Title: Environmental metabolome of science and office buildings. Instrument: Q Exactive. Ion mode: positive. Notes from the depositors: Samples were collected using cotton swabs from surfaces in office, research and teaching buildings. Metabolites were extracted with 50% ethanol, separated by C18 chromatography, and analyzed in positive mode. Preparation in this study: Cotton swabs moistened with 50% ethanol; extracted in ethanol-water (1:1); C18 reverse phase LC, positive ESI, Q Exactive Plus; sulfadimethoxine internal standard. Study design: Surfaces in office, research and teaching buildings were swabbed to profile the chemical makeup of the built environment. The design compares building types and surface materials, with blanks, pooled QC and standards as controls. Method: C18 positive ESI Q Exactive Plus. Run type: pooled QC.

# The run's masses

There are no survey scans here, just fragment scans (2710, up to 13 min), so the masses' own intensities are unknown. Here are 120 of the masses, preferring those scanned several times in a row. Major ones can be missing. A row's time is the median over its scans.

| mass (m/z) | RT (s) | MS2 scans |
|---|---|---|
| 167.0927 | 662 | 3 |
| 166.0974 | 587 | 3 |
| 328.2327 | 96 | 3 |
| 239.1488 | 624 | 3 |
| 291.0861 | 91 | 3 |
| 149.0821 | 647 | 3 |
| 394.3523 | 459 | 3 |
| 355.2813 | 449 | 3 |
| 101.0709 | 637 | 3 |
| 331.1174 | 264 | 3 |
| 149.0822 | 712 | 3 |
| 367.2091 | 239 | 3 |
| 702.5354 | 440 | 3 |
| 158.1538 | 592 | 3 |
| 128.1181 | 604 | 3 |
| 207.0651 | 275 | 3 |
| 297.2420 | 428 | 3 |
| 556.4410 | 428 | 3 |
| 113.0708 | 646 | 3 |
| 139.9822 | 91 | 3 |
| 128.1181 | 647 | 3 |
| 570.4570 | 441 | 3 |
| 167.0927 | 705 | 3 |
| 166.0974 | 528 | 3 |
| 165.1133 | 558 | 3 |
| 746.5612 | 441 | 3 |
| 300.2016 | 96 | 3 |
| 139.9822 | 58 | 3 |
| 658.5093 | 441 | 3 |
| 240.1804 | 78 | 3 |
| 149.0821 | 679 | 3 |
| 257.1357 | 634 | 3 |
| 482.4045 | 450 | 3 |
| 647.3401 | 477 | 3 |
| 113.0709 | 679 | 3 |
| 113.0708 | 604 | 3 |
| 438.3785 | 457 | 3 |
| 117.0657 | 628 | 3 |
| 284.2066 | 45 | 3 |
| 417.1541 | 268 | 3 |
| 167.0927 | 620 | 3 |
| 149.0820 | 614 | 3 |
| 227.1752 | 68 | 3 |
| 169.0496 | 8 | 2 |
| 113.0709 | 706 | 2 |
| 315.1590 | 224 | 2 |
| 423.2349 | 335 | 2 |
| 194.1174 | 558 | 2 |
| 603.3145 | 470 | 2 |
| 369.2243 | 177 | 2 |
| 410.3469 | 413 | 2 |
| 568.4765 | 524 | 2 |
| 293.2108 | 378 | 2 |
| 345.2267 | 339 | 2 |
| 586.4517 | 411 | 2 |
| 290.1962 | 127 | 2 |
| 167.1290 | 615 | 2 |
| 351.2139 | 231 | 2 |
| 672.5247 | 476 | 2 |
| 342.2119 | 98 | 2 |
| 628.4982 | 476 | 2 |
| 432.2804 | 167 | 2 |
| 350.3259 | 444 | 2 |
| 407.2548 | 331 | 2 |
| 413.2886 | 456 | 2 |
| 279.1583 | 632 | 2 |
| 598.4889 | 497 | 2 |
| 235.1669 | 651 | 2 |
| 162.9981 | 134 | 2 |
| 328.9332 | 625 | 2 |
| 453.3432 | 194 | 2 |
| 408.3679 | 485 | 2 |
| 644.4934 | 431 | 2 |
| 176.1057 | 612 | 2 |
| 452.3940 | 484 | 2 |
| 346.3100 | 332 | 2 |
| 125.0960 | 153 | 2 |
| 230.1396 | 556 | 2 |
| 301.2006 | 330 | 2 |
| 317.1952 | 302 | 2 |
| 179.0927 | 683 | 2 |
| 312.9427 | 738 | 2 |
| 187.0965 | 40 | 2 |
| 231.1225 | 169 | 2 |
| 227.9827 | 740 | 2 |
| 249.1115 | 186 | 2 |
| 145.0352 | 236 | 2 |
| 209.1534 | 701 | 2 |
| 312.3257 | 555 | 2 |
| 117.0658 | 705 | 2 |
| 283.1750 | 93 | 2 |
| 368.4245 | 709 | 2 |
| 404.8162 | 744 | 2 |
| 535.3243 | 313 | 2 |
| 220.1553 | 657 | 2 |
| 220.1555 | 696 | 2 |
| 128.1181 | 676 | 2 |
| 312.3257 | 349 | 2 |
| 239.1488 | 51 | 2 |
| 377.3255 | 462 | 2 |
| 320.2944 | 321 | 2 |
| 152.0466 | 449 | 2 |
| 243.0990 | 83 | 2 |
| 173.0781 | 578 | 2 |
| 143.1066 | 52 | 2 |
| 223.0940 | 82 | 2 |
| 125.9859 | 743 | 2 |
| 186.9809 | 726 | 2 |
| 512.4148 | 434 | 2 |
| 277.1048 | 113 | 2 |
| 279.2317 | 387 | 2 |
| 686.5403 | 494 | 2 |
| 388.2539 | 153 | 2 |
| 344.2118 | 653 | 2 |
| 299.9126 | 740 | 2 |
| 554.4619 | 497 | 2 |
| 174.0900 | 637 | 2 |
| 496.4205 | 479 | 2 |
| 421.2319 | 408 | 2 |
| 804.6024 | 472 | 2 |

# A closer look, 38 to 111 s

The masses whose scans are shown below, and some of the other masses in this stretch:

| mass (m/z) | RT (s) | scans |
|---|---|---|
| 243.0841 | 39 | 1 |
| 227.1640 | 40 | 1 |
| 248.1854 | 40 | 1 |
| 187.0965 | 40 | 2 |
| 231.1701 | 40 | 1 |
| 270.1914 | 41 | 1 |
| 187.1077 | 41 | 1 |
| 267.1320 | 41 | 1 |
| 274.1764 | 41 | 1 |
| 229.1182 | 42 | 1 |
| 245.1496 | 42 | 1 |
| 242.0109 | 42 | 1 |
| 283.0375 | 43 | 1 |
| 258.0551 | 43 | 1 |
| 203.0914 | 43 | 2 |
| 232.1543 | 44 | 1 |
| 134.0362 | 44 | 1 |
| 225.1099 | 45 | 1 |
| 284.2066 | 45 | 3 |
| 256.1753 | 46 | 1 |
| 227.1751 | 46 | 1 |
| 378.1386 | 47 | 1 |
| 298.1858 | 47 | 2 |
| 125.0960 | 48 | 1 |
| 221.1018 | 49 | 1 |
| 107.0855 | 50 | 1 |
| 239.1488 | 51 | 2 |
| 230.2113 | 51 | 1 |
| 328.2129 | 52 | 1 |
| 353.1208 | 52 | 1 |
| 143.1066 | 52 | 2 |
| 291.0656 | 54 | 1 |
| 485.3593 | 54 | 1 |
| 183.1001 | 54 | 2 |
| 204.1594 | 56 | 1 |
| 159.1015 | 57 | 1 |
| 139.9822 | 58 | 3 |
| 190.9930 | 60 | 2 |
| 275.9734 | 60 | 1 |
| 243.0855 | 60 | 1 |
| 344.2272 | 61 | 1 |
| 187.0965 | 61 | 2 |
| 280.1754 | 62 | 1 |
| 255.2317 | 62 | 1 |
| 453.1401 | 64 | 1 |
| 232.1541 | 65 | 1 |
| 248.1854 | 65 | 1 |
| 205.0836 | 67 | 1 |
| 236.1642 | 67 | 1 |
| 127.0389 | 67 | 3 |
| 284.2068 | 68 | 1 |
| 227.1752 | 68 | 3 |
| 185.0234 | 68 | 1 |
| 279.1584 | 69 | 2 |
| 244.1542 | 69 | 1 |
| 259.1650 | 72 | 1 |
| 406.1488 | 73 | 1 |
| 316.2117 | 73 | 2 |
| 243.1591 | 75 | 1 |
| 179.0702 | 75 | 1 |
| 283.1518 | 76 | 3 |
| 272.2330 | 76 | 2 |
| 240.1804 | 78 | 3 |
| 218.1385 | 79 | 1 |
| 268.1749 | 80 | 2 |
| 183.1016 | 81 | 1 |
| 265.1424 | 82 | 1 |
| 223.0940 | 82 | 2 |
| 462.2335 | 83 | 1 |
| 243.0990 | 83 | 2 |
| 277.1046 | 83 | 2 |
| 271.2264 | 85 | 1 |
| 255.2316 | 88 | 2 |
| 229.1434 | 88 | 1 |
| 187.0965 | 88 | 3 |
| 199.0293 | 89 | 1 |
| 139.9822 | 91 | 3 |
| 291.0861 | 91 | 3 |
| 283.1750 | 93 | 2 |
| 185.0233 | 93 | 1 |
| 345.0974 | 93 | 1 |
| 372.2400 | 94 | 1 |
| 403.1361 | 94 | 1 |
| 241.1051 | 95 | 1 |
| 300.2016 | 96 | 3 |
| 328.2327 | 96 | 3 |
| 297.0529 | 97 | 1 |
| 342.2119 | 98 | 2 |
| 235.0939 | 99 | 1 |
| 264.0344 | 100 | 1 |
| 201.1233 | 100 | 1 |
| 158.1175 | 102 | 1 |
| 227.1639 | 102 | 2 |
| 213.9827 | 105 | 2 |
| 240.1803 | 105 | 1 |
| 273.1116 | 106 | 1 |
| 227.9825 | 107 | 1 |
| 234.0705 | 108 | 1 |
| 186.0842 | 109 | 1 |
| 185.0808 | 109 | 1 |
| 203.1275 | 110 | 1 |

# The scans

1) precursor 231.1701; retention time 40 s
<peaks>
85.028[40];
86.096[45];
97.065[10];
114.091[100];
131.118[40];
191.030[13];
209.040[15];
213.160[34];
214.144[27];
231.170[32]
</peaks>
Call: Ion C11H23N2O3+, likely [M+H]+ of C11H22N2O3; structure open. (p = 0.82).
Assigned peaks:
231.170: C11H23N2O3+ precursor
214.144: C11H20NO3+ loss of NH3
213.160: C11H21N2O2+ loss of H2O
131.118: C6H15N2O+
114.091: C6H12NO+
97.065: C6H9O+
86.096: C5H12N+
85.028: C4H5O2+

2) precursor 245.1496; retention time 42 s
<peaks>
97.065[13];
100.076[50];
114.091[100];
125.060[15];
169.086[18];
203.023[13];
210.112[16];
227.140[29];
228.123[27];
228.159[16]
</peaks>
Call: The ion is C11H21N2O4+. (p = 0.99).
Assigned peaks:
228.123: C11H18NO4+ loss of NH3
227.140: C11H19N2O3+ loss of H2O
210.112: C11H16NO3+ loss of H2O + NH3
169.086: C9H13O3+ loss of C2H8N2O
125.060: C7H9O2+
114.091: C6H12NO+
100.076: C5H10NO+
97.065: C6H9O+

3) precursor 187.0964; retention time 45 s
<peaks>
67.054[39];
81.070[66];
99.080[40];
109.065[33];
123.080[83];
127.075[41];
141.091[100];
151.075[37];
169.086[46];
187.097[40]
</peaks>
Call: Ion C9H15O4+, likely [M+H]+ of C9H14O4; structure open. (p = 0.90).
Assigned peaks:
187.097: C9H15O4+ precursor
169.086: C9H13O3+ loss of H2O
151.075: C9H11O2+ loss of 2 H2O
141.091: C8H13O2+ loss of CH2O2
127.075: C7H11O2+ loss of C2H4O2
123.080: C8H11O+ loss of CH2O2 + H2O
109.065: C7H9O+ loss of C2H6O3
99.080: C6H11O+ loss of C3H4O3
81.070: C6H9+
67.054: C5H7+

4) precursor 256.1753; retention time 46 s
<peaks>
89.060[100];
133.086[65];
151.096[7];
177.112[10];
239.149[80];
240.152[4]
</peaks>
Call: C10H22O6, seen as [M+NH4]+; assigned to pentaethylene glycol, OCCOCCOCCOCCOCCO. (p = 0.91). Class: Organooxygen compounds.
Assigned peaks:
239.149: C10H23O6+ loss of NH3
177.112: C8H17O4+
151.096: C6H15O4+
133.086: C6H13O3+
89.060: C4H9O2+
Structure candidates for C10H22O6 [M+NH4]+, most likely first:
pentaethylene glycol, OCCOCCOCCOCCOCCO: 0.91
other: 0.09

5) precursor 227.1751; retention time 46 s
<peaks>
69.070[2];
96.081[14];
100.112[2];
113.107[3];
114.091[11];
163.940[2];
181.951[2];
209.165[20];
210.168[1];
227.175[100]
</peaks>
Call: The ion is C12H23N2O2+. (p = 0.99).
Assigned peaks:
227.175: C12H23N2O2+ precursor
209.165: C12H21N2O+ loss of H2O
114.091: C6H12NO+
113.107: C6H13N2+
100.112: C6H14N+
96.081: C6H10N+
69.070: C5H9+

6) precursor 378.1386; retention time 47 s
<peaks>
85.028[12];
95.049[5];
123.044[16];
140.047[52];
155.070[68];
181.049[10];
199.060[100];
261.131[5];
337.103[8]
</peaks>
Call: Glucosyringic acid, COc1cc(C(=O)O)cc(OC)c1OC1OC(CO)C(O)C(O)C1O or a close isomer (C15H20O10, [M+NH4]+). (p = 0.94). Class: Tannins.
Assigned peaks:
199.060: C9H11O5+
181.049: C9H9O4+
155.070: C8H11O3+
140.047: C7H8O3+•
123.044: C7H7O2+
95.049: C6H7O+
85.028: C4H5O2+
Structure candidates for C15H20O10 [M+NH4]+, most likely first:
Glucosyringic acid, COc1cc(C(=O)O)cc(OC)c1OC1OC(CO)C(O)C(O)C1O: 0.40
Benzoic acid + 1O, 2MeO, O-Hex, COc1cc(C(=O)OC2OC(CO)C(O)C(O)C2O)cc(OC)c1O: 0.12
other: 0.48

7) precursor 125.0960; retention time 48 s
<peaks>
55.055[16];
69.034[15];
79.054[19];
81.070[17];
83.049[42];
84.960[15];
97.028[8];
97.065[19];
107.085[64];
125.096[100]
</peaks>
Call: The ion is C8H13O+. Possibly formed in the source. (p = 1.00).
Assigned peaks:
125.096: C8H13O+ precursor
107.085: C8H11+ loss of H2O
97.065: C6H9O+ loss of C2H4
83.049: C5H7O+ loss of C3H6
81.070: C6H9+ loss of C2H4O
79.054: C6H7+ loss of C2H6O
69.034: C4H5O+ loss of C4H8
55.055: C4H7+ loss of C4H6O

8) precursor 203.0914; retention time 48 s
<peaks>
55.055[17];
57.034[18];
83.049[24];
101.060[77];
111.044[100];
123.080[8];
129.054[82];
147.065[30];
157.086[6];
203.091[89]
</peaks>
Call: The ion is C9H15O5+. (p = 1.00).
Assigned peaks:
203.091: C9H15O5+ precursor
157.086: C8H13O3+ loss of CH2O2
147.065: C6H11O4+ loss of C3H4O
129.054: C6H9O3+ loss of C3H6O2
123.080: C8H11O+ loss of CH4O4
111.044: C6H7O2+ loss of C3H8O3
101.060: C5H9O2+
83.049: C5H7O+
57.034: C3H5O+
55.055: C4H7+

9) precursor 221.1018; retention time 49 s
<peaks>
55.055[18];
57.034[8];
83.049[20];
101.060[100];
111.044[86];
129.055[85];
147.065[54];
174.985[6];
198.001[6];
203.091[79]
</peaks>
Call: The ion is C9H17O6+. (p = 1.00).
Assigned peaks:
203.091: C9H15O5+ loss of H2O
147.065: C6H11O4+ loss of C3H6O2
129.055: C6H9O3+ loss of C3H8O3
111.044: C6H7O2+
101.060: C5H9O2+
83.049: C5H7O+
57.034: C3H5O+
55.055: C4H7+

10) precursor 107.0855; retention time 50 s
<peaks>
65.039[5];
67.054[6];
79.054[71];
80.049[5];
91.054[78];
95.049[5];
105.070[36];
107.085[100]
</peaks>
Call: The ion is C8H11+. Possibly formed in the source. (p = 1.00).
Assigned peaks:
107.085: C8H11+ precursor
91.054: C7H7+ loss of CH4
79.054: C6H7+ loss of C2H4
67.054: C5H7+ loss of C3H4
65.039: C5H5+ loss of C3H6

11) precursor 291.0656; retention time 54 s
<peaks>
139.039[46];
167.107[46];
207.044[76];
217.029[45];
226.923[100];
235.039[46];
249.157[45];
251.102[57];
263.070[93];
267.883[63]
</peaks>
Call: Mass differences fit CO to 263.070. Fragments with one fitting formula: 139.039 C7H7O3+.

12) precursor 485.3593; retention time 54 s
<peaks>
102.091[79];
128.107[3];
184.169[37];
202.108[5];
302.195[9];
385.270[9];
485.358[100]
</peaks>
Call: Ion C26H49N2O6+, likely [M+H]+ of C26H48N2O6; structure open. (p = 0.98). Class: Piperidines.
Assigned peaks:
485.358: C26H49N2O6+ precursor
385.270: C20H37N2O5+
302.195: C15H28NO5+
202.108: C9H16NO4+
184.169: C11H22NO+
128.107: C7H14NO+
102.091: C5H12NO+
Structure candidates for C26H48N2O6 [M+H]+, most likely first:
CC1(C)CC(OC(=O)CCC(=O)OC2CC(C)(C)N(CCO)C(C)(C)C2)CC(C)(C)N1CCO: 0.49
CCON1C(C)(C)CC(OC(=O)CCC(=O)OC2CC(C)(C)N(OCC)C(C)(C)C2)CC1(C)C: 0.05
other: 0.46

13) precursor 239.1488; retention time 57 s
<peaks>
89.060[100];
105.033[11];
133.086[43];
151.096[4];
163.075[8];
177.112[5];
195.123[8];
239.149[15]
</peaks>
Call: The ion is C10H23O6+. (p = 1.00). Class: Organooxygen compounds. Possibly formed in the source.
Assigned peaks:
239.149: C10H23O6+ precursor
195.123: C8H19O5+ loss of C2H4O
177.112: C8H17O4+ loss of C2H6O2
151.096: C6H15O4+ loss of C4H8O2
133.086: C6H13O3+
105.033: C7H5O+
89.060: C4H9O2+

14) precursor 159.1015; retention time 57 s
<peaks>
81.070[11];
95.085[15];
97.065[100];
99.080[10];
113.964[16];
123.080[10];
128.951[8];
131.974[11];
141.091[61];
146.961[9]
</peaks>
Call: Ion C8H15O3+, likely [M+H]+ of C8H14O3; structure open. (p = 0.92).
Assigned peaks:
141.091: C8H13O2+ loss of H2O
123.080: C8H11O+ loss of 2 H2O
99.080: C6H11O+ loss of C2H4O2
97.065: C6H9O+ loss of C2H6O2
95.085: C7H11+ loss of CH2O2 + H2O
81.070: C6H9+ loss of C2H6O3

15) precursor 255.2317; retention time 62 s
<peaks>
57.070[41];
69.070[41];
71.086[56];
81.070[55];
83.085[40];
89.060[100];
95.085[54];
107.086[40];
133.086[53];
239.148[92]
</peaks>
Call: The ion is C16H31O2+. (p = 1.00).
Assigned peaks:
107.086: C8H11+
95.085: C7H11+
83.085: C6H11+
81.070: C6H9+
71.086: C5H11+
69.070: C5H9+
57.070: C4H9+

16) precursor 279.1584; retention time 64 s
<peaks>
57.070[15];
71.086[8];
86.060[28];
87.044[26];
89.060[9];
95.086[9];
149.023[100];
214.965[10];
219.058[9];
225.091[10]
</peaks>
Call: The ion is C16H23O4+. (p = 0.98). Class: Benzene and substituted derivatives.
Assigned peaks:
149.023: C8H5O3+
95.086: C7H11+
87.044: C4H7O2+
71.086: C5H11+
57.070: C4H9+
Structure candidates for C16H22O4 [M+H]+, most likely first:
Octyl hydrogen phthalate, CCCCCCCCOC(=O)c1ccccc1C(=O)O: 0.10
Diisobutyl phthalate, CC(C)COC(=O)c1ccccc1C(=O)OCC(C)C: 0.06
MEHP, CCCCC(CC)COC(=O)c1ccccc1C(=O)O: 0.06
other: 0.78

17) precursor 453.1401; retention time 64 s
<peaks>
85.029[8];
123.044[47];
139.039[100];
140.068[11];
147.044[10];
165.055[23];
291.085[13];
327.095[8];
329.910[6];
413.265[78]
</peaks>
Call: Tentatively Catechin 7-O-glucopyranoside, OCC1OC(Oc2cc(O)c3c(c2)OC(c2ccc(O)c(O)c2)C(O)C3)C(O)C(O)C1O or a related isomer (C21H24O11, [M+H]+). (p = 0.52). Class: Flavonoids.
Assigned peaks:
291.085: C15H15O6+
165.055: C9H9O3+
147.044: C9H7O2+
139.039: C7H7O3+
123.044: C7H7O2+
85.029: C4H5O2+
Structure candidates for C21H24O11 [M+H]+, most likely first:
Catechin 7-O-glucopyranoside, OCC1OC(Oc2cc(O)c3c(c2)OC(c2ccc(O)c(O)c2)C(O)C3)C(O)C(O)C1O: 0.12
Catechin-5-O-glucoside, OCC1OC(Oc2cc(O)cc3c2CC(O)C(c2ccc(O)c(O)c2)O3)C(O)C(O)C1O: 0.05
Catechin 3-O-glucose, OCC1OC(OC2Cc3c(O)cc(O)cc3OC2c2ccc(O)c(O)c2)C(O)C(O)C1O: 0.04
other: 0.79

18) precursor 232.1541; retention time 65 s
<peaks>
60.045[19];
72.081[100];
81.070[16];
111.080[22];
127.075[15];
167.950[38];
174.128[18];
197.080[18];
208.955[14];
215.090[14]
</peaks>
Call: The ion is C11H22NO4+. (p = 0.93).
Assigned peaks:
127.075: C7H11O2+
111.080: C7H11O+
81.070: C6H9+

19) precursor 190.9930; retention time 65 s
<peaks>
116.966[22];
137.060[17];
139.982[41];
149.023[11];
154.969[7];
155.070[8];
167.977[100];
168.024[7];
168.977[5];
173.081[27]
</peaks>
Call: Reads as inorganic or metal-containing ion. A better scan would help confirm this. (p = 0.78)

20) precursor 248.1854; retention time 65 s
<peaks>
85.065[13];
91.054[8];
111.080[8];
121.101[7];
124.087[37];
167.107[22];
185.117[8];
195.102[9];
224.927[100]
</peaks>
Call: Tentative composition C12H26NO4+. Some main peaks are unassigned, so the spectrum may be mixed.

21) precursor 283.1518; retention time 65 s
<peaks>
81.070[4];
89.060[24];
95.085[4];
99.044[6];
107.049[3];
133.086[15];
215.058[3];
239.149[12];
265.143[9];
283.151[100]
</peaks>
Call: Fragments with one fitting formula: 133.086 C6H13O3+, 107.049 C7H7O+, 99.044 C5H7O2+, 95.085 C7H11+, 89.060 C4H9O2+, 81.070 C6H9+.

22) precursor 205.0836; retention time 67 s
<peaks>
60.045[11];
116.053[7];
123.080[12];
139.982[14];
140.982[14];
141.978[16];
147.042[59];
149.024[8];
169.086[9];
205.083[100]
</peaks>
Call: Tentative composition C10H14NaO3+. A better scan would help confirm this. (p = 0.76).
Assigned peaks:
205.083: C10H14NaO3+ precursor
169.086: C9H13O3+ loss of CHNa
147.042: C7H8NaO2+ loss of C3H6O
123.080: C8H11O+ loss of C2H3NaO2

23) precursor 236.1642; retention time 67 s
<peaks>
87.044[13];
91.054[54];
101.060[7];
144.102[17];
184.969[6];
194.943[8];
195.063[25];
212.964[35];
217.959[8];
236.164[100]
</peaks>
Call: The ion is C14H22NO2+. (p = 0.93).
Assigned peaks:
236.164: C14H22NO2+ precursor
144.102: C7H14NO2+ loss of C7H8
101.060: C5H9O2+
91.054: C7H7+
87.044: C4H7O2+

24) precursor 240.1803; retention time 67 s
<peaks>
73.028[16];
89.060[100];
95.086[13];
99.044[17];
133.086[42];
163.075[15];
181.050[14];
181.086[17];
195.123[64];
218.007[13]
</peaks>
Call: Ion C10H26NO5+, likely [M+NH4]+ of C10H22O5; structure open. A better scan would help confirm this. (p = 0.90).
Assigned peaks:
195.123: C8H19O5+ loss of C2H7N
99.044: C5H7O2+
95.086: C7H11+
89.060: C4H9O2+
73.028: C3H5O2+

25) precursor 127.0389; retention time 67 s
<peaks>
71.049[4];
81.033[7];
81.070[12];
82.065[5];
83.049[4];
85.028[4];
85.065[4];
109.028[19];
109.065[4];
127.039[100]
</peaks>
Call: The ion is C6H7O3+. (p = 1.00).
Assigned peaks:
127.039: C6H7O3+ precursor
109.028: C6H5O2+ loss of H2O
85.028: C4H5O2+ loss of C2H2O
83.049: C5H7O+ loss of CO2
81.033: C5H5O+ loss of CH2O2
71.049: C4H7O+ loss of C2O2

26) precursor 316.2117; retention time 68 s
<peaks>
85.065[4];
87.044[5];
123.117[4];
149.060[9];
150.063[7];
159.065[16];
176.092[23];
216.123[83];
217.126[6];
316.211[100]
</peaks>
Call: Tentatively COC(=O)CCC(=O)OCCN1C(C)(C)CC(O)CC1(C)C (C16H29NO5, [M+H]+). (p = 0.64).
Assigned peaks:
316.211: C16H30NO5+ precursor
216.123: C10H18NO4+
176.092: C7H14NO4+
159.065: C7H11O4+
149.060: C9H9O2+
123.117: C9H15+
87.044: C4H7O2+
85.065: C5H9O+
Structure candidates for C16H29NO5 [M+H]+, most likely first:
COC(=O)CCC(=O)OCCN1C(C)(C)CC(O)CC1(C)C: 0.64
C=C(CC(=O)OC)OOCCN1C(C)(C)CC(O)CC1(C)C: 0.06
COC(=O)CCC(=O)OCCN1C(C)(C)CCC(O)C1(C)C: 0.03
other: 0.27

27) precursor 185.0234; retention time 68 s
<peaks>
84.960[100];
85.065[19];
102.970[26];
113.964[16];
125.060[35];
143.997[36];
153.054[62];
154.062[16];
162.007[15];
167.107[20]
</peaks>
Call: Unknown.

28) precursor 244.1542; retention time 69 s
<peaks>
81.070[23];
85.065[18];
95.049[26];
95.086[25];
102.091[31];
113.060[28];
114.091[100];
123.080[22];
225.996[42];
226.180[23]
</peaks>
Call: The ion is C12H22NO4+. (p = 1.00).
Assigned peaks:
123.080: C8H11O+
113.060: C6H9O2+
95.086: C7H11+
95.049: C6H7O+
85.065: C5H9O+
81.070: C6H9+

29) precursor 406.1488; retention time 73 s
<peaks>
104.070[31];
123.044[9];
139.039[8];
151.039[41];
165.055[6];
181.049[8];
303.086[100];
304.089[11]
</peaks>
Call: Ion C20H24NO8+, likely [M+H]+ of C20H23NO8; structure open. (p = 0.95). Class: Flavonoids.
Assigned peaks:
303.086: C16H15O6+
181.049: C9H9O4+
165.055: C9H9O3+
151.039: C8H7O3+
139.039: C7H7O3+
123.044: C7H7O2+
104.070: C4H10NO2+
Structure candidates for C20H23NO8 [M+H]+, most likely first:
O=C(O)CCCNCc1c(O)cc(O)c2c1OC(c1ccc(O)c(O)c1)C(O)C2 (in silico): 0.20
other: 0.80

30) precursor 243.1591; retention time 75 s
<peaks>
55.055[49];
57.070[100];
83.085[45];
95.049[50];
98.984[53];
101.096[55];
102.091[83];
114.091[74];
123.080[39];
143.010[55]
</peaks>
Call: Ion C13H23O4+, likely [M+H]+ of C13H22O4; structure open. (p = 0.97).
Assigned peaks:
123.080: C8H11O+
101.096: C6H13O+
95.049: C6H7O+
83.085: C6H11+
57.070: C4H9+
55.055: C4H7+

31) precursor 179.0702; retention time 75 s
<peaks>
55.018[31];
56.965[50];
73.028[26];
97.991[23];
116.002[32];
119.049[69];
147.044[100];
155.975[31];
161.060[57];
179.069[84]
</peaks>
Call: Ion C10H11O3+, likely [M+H]+ of C10H10O3; structure open. (p = 0.96).
Assigned peaks:
179.069: C10H11O3+ precursor
161.060: C10H9O2+ loss of H2O
147.044: C9H7O2+ loss of CH4O
119.049: C8H7O+ loss of C2H4O2
73.028: C3H5O2+
55.018: C3H3O+
Structure candidates for C10H10O3 [M+H]+, most likely first:
Coniferyl aldehyde, COc1cc(C=CC=O)ccc1O: 0.16
3-(3-hydroxy-4-methoxyphenyl)prop-2-enal, COc1ccc(C=CC=O)cc1O: 0.05
Methyl 4-hydroxycinnamate, COC(=O)C=Cc1ccc(O)cc1: 0.05
other: 0.74

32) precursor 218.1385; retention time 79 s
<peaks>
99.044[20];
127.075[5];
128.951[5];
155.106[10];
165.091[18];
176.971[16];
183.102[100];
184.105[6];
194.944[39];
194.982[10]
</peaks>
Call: Ion C10H20NO4+, likely [M+NH4]+ of C10H16O4; structure open. (p = 0.99).
Assigned peaks:
183.102: C10H15O3+ loss of H2O + NH3
165.091: C10H13O2+ loss of 2 H2O + NH3
155.106: C9H15O2+ loss of CH5NO2
127.075: C7H11O2+ loss of C3H9NO2
99.044: C5H7O2+

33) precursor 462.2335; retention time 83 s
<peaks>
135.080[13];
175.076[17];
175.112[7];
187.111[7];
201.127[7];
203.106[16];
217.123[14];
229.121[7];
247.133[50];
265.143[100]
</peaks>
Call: Ion C21H36NO10+, likely [M+NH4]+ of C21H32O10; structure open. (p = 0.96). Class: Prenol lipids.
Assigned peaks:
265.143: C15H21O4+
247.133: C15H19O3+
217.123: C14H17O2+
203.106: C13H15O2+
201.127: C14H17O+
187.111: C13H15O+
175.112: C12H15O+
175.076: C11H11O2+
135.080: C9H11O+
Structure candidates for C21H32O10 [M+NH4]+, most likely first:
dihydrophaseic acid 4-O-glucoside, CC(C=CC1(O)C2(C)COC1(C)CC(OC1OC(CO)C(O)C(O)C1O)C2)=CC(=O)O: 0.27
CC1C2(OC3OC(CO)C(O)C(O)C3O)CC34CC(=O)OC3(CC(O)C4C)C1(C)CO2: 0.05
other: 0.68

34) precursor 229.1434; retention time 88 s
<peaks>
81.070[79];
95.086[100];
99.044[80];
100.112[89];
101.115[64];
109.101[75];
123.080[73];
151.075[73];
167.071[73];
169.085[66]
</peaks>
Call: Ion C12H21O4+, likely [M+H]+ of C12H20O4; structure open. (p = 0.97).
Assigned peaks:
169.085: C9H13O3+ loss of C3H8O
167.071: C9H11O3+
151.075: C9H11O2+
123.080: C8H11O+
109.101: C8H13+
99.044: C5H7O2+
95.086: C7H11+
81.070: C6H9+

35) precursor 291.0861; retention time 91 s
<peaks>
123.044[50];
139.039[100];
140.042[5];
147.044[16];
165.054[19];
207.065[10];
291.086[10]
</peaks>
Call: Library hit: epicatechin; C15H14O6; [M+H]+; Oc1cc(O)c2c(c1)OC(c1ccc(O)c(O)c1)C(O)C2. Could also be 3`,4,4`,5,7-Pentahydroxyflavan (Oc1cc(O)c2c(c1)OC(c1ccc(O)c(O)c1)CC2O). (Phenylpropanoids and polyketides > Flavonoids).
Assigned peaks:
291.086: C15H15O6+ precursor
207.065: C11H11O4+ loss of C4H4O2
165.054: C9H9O3+
147.044: C9H7O2+
139.039: C7H7O3+
123.044: C7H7O2+

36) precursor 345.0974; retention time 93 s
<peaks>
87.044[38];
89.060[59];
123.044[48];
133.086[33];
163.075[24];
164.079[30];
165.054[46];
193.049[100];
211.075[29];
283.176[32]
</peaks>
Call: Ion C18H17O7+, likely [M+H]+ of C18H16O7; structure open. (p = 0.95).
Assigned peaks:
211.075: C14H11O2+
193.049: C10H9O4+
165.054: C9H9O3+
163.075: C10H11O2+
123.044: C7H7O2+
89.060: C4H9O2+
87.044: C4H7O2+

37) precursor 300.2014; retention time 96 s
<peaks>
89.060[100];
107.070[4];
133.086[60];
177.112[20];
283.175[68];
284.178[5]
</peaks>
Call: C12H26O7, seen as [M+NH4]+; assigned to Hexaethylene glycol, OCCOCCOCCOCCOCCOCCO. (p = 0.94). Class: Organooxygen compounds.
Assigned peaks:
283.175: C12H27O7+ loss of NH3
133.086: C6H13O3+
107.070: C4H11O3+
89.060: C4H9O2+
Structure candidates for C12H26O7 [M+NH4]+, most likely first:
Hexaethylene glycol, OCCOCCOCCOCCOCCOCCO: 0.94
other: 0.06

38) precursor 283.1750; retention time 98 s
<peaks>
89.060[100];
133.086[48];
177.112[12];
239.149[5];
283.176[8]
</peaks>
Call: Elutes with scan 37, and the two masses fit one molecule, C12H26O7, as [M+NH4]+ there and [M+H]+ here. [M+H]+ of Hexaethylene glycol (C12H26O7); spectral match. OCCOCCOCCOCCOCCOCCO. (Organic oxygen compounds / Organooxygen compounds).
Assigned peaks:
283.176: C12H27O7+ precursor
239.149: C10H23O6+ loss of C2H4O
177.112: C8H17O4+
133.086: C6H13O3+
89.060: C4H9O2+

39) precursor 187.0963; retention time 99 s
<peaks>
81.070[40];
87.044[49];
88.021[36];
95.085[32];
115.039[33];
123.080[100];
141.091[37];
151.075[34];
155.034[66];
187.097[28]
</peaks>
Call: Ion C9H15O4+, likely [M+H]+ of C9H14O4; structure open. (p = 0.90).
Assigned peaks:
187.097: C9H15O4+ precursor
151.075: C9H11O2+ loss of 2 H2O
141.091: C8H13O2+ loss of CH2O2
123.080: C8H11O+ loss of CH2O2 + H2O
115.039: C5H7O3+ loss of C4H8O
95.085: C7H11+ loss of C2H4O4
87.044: C4H7O2+
81.070: C6H9+

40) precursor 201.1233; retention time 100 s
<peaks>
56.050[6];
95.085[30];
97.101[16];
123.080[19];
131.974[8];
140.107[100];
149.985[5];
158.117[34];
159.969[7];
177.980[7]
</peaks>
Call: The ion is C9H17N2O3+. (p = 1.00).
Assigned peaks:
158.117: C8H16NO2+ loss of HNCO
140.107: C8H14NO+ loss of CH3NO2
123.080: C8H11O+ loss of CH6N2O2
97.101: C7H13+
95.085: C7H11+
56.050: C3H6N+

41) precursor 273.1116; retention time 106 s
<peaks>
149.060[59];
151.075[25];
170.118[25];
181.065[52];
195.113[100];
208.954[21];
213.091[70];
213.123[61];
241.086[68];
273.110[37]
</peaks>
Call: Ion C16H17O4+, likely [M+H]+ of C16H16O4; structure open. (p = 0.98).
Assigned peaks:
273.110: C16H17O4+ precursor
241.086: C15H13O3+ loss of CH4O
213.091: C14H13O2+ loss of C2H4O2
181.065: C13H9O+ loss of C3H8O3
151.075: C9H11O2+
149.060: C9H9O2+
Structure candidates for C16H16O4 [M+H]+, most likely first:
3,3'-dimethoxystilbene-4,4'-diol, COc1cc(C=Cc2ccc(O)c(OC)c2)ccc1O: 0.13
other: 0.87

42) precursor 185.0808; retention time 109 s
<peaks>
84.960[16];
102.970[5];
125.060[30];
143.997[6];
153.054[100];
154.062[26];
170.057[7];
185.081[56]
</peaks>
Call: [M+H]+, C9H12O4, COc1cc(O)cc(OC)c1OC, 3,4,5-Trimethoxyphenol [level 2]. Class: Benzenoids / Phenols.
Assigned peaks:
185.081: C9H13O4+ precursor
154.062: C8H10O3+•
153.054: C8H9O3+ loss of CH4O
125.060: C7H9O2+ loss of C2H4O2

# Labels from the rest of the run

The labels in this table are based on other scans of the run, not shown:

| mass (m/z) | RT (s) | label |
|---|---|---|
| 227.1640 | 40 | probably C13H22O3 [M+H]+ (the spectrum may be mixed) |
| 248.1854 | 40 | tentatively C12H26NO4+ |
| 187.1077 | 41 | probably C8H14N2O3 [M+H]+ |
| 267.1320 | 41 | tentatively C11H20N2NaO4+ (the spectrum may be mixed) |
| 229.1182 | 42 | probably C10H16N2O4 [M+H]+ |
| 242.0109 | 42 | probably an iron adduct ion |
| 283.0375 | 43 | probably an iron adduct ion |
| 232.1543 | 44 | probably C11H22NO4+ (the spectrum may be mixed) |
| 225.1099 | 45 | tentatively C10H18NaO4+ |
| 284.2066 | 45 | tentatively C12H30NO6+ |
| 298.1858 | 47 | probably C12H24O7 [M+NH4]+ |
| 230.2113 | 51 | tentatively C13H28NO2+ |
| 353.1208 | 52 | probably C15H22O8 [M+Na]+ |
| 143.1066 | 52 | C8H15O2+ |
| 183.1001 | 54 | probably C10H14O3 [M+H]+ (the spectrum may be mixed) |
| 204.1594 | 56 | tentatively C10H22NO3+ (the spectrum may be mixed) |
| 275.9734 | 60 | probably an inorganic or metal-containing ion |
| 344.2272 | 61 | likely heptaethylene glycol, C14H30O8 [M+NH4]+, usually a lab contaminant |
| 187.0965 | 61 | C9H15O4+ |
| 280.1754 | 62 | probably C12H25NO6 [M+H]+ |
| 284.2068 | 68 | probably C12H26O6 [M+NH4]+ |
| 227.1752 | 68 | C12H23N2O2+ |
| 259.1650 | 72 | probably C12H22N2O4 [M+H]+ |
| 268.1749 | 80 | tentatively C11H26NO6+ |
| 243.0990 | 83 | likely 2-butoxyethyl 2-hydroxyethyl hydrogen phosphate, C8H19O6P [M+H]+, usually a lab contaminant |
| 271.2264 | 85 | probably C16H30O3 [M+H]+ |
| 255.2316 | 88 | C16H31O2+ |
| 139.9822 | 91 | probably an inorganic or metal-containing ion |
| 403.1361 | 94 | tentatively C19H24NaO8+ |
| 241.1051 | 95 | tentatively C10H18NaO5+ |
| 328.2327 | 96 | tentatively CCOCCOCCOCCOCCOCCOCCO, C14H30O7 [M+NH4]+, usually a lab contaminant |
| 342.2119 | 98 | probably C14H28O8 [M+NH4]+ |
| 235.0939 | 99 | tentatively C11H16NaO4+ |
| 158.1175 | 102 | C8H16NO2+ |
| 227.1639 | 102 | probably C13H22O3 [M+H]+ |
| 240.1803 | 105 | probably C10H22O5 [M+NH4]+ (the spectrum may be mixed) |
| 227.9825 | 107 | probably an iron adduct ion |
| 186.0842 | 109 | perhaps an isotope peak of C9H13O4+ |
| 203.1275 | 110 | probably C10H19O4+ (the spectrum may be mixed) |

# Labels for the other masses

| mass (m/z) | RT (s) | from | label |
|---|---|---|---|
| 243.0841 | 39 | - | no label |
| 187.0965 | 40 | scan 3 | probably C9H14O4 [M+H]+ |
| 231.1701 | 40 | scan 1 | probably C11H22N2O3 [M+H]+ |
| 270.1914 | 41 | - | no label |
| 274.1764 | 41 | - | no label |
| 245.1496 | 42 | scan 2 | C11H21N2O4+ |
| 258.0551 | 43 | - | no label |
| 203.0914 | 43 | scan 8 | C9H15O5+ |
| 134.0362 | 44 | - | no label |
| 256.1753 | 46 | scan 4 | pentaethylene glycol, C10H22O6 [M+NH4]+, usually a lab contaminant |
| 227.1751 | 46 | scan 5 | C12H23N2O2+ |
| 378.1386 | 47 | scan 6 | Glucosyringic acid or an isomer, C15H20O10 [M+NH4]+ |
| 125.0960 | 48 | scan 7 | C8H13O+ |
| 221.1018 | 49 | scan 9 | C9H17O6+ |
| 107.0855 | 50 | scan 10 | C8H11+ |
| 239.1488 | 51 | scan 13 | C10H23O6+ |
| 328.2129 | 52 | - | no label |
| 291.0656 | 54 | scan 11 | no label |
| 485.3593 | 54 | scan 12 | probably C26H48N2O6 [M+H]+ |
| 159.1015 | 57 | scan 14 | probably C8H14O3 [M+H]+ |
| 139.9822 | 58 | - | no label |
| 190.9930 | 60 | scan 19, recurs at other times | probably an inorganic or metal-containing ion (perhaps background, or a peak's tail) |
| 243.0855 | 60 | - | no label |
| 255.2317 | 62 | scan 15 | C16H31O2+ |
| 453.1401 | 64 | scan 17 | tentatively Catechin 7-O-glucopyranoside or an isomer, C21H24O11 [M+H]+ |
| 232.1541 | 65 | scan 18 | C11H22NO4+ |
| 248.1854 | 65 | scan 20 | tentatively C12H26NO4+ (the spectrum may be mixed) |
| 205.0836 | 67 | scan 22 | tentatively C10H14NaO3+ |
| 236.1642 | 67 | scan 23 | C14H22NO2+ |
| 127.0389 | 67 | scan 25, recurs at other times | C6H7O3+ (perhaps background, or a peak's tail) |
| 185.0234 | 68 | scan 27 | no label |
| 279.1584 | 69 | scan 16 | C16H23O4+ |
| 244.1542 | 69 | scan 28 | C12H22NO4+ |
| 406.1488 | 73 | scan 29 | probably C20H23NO8 [M+H]+ |
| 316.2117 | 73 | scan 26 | tentatively COC(=O)CCC(=O)OCCN1C(C)(C)CC(O)CC1(C)C, C16H29NO5 [M+H]+, usually a lab contaminant |
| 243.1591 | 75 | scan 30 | probably C13H22O4 [M+H]+ |
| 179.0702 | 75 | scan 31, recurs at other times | probably C10H10O3 [M+H]+ (perhaps background, or a peak's tail) |
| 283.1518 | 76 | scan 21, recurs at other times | no label (perhaps background, or a peak's tail) |
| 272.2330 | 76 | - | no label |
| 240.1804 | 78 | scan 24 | probably C10H22O5 [M+NH4]+ |
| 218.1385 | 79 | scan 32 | probably C10H16O4 [M+NH4]+ |
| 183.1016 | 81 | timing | probably [M+H-H2O]+ of the molecule that gives 218.1385 (C10H16O4) |
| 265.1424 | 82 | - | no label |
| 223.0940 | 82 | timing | probably [M+Na]+ of the molecule that gives 218.1385 (C10H16O4) |
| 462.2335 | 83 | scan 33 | probably C21H32O10 [M+NH4]+ |
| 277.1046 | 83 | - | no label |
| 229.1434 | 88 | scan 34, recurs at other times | probably C12H20O4 [M+H]+ (perhaps background, or a peak's tail) |
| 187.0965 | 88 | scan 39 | probably C9H14O4 [M+H]+ |
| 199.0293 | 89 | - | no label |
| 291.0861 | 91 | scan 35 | putatively epicatechin or an isomer, C15H14O6 [M+H]+ |
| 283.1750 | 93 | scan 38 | putatively Hexaethylene glycol, C12H26O7 [M+H]+, usually a lab contaminant |
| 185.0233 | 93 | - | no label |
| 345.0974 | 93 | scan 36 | probably C18H16O7 [M+H]+ |
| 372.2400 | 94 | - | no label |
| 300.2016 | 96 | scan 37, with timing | probably [M+NH4]+ of the molecule that gives 283.1750 (putatively Hexaethylene glycol), usually a lab contaminant |
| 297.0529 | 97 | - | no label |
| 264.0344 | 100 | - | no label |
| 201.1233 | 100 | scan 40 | C9H17N2O3+ |
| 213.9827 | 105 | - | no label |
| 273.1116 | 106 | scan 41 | probably C16H16O4 [M+H]+ |
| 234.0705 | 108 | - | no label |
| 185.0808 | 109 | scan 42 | putatively 3,4,5-Trimethoxyphenol, C9H12O4 [M+H]+ |

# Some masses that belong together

- At 79 s, 3 masses probably come from one molecule, C10H16O4: 218.1385 [M+NH4]+, 223.0940 [M+Na]+ and 183.1016 [M+H-H2O]+.
- At 93 s, 2 masses probably come from one molecule, putatively Hexaethylene glycol (C12H26O7), usually a lab contaminant: 283.1750 [M+H]+ and 300.2016 [M+NH4]+.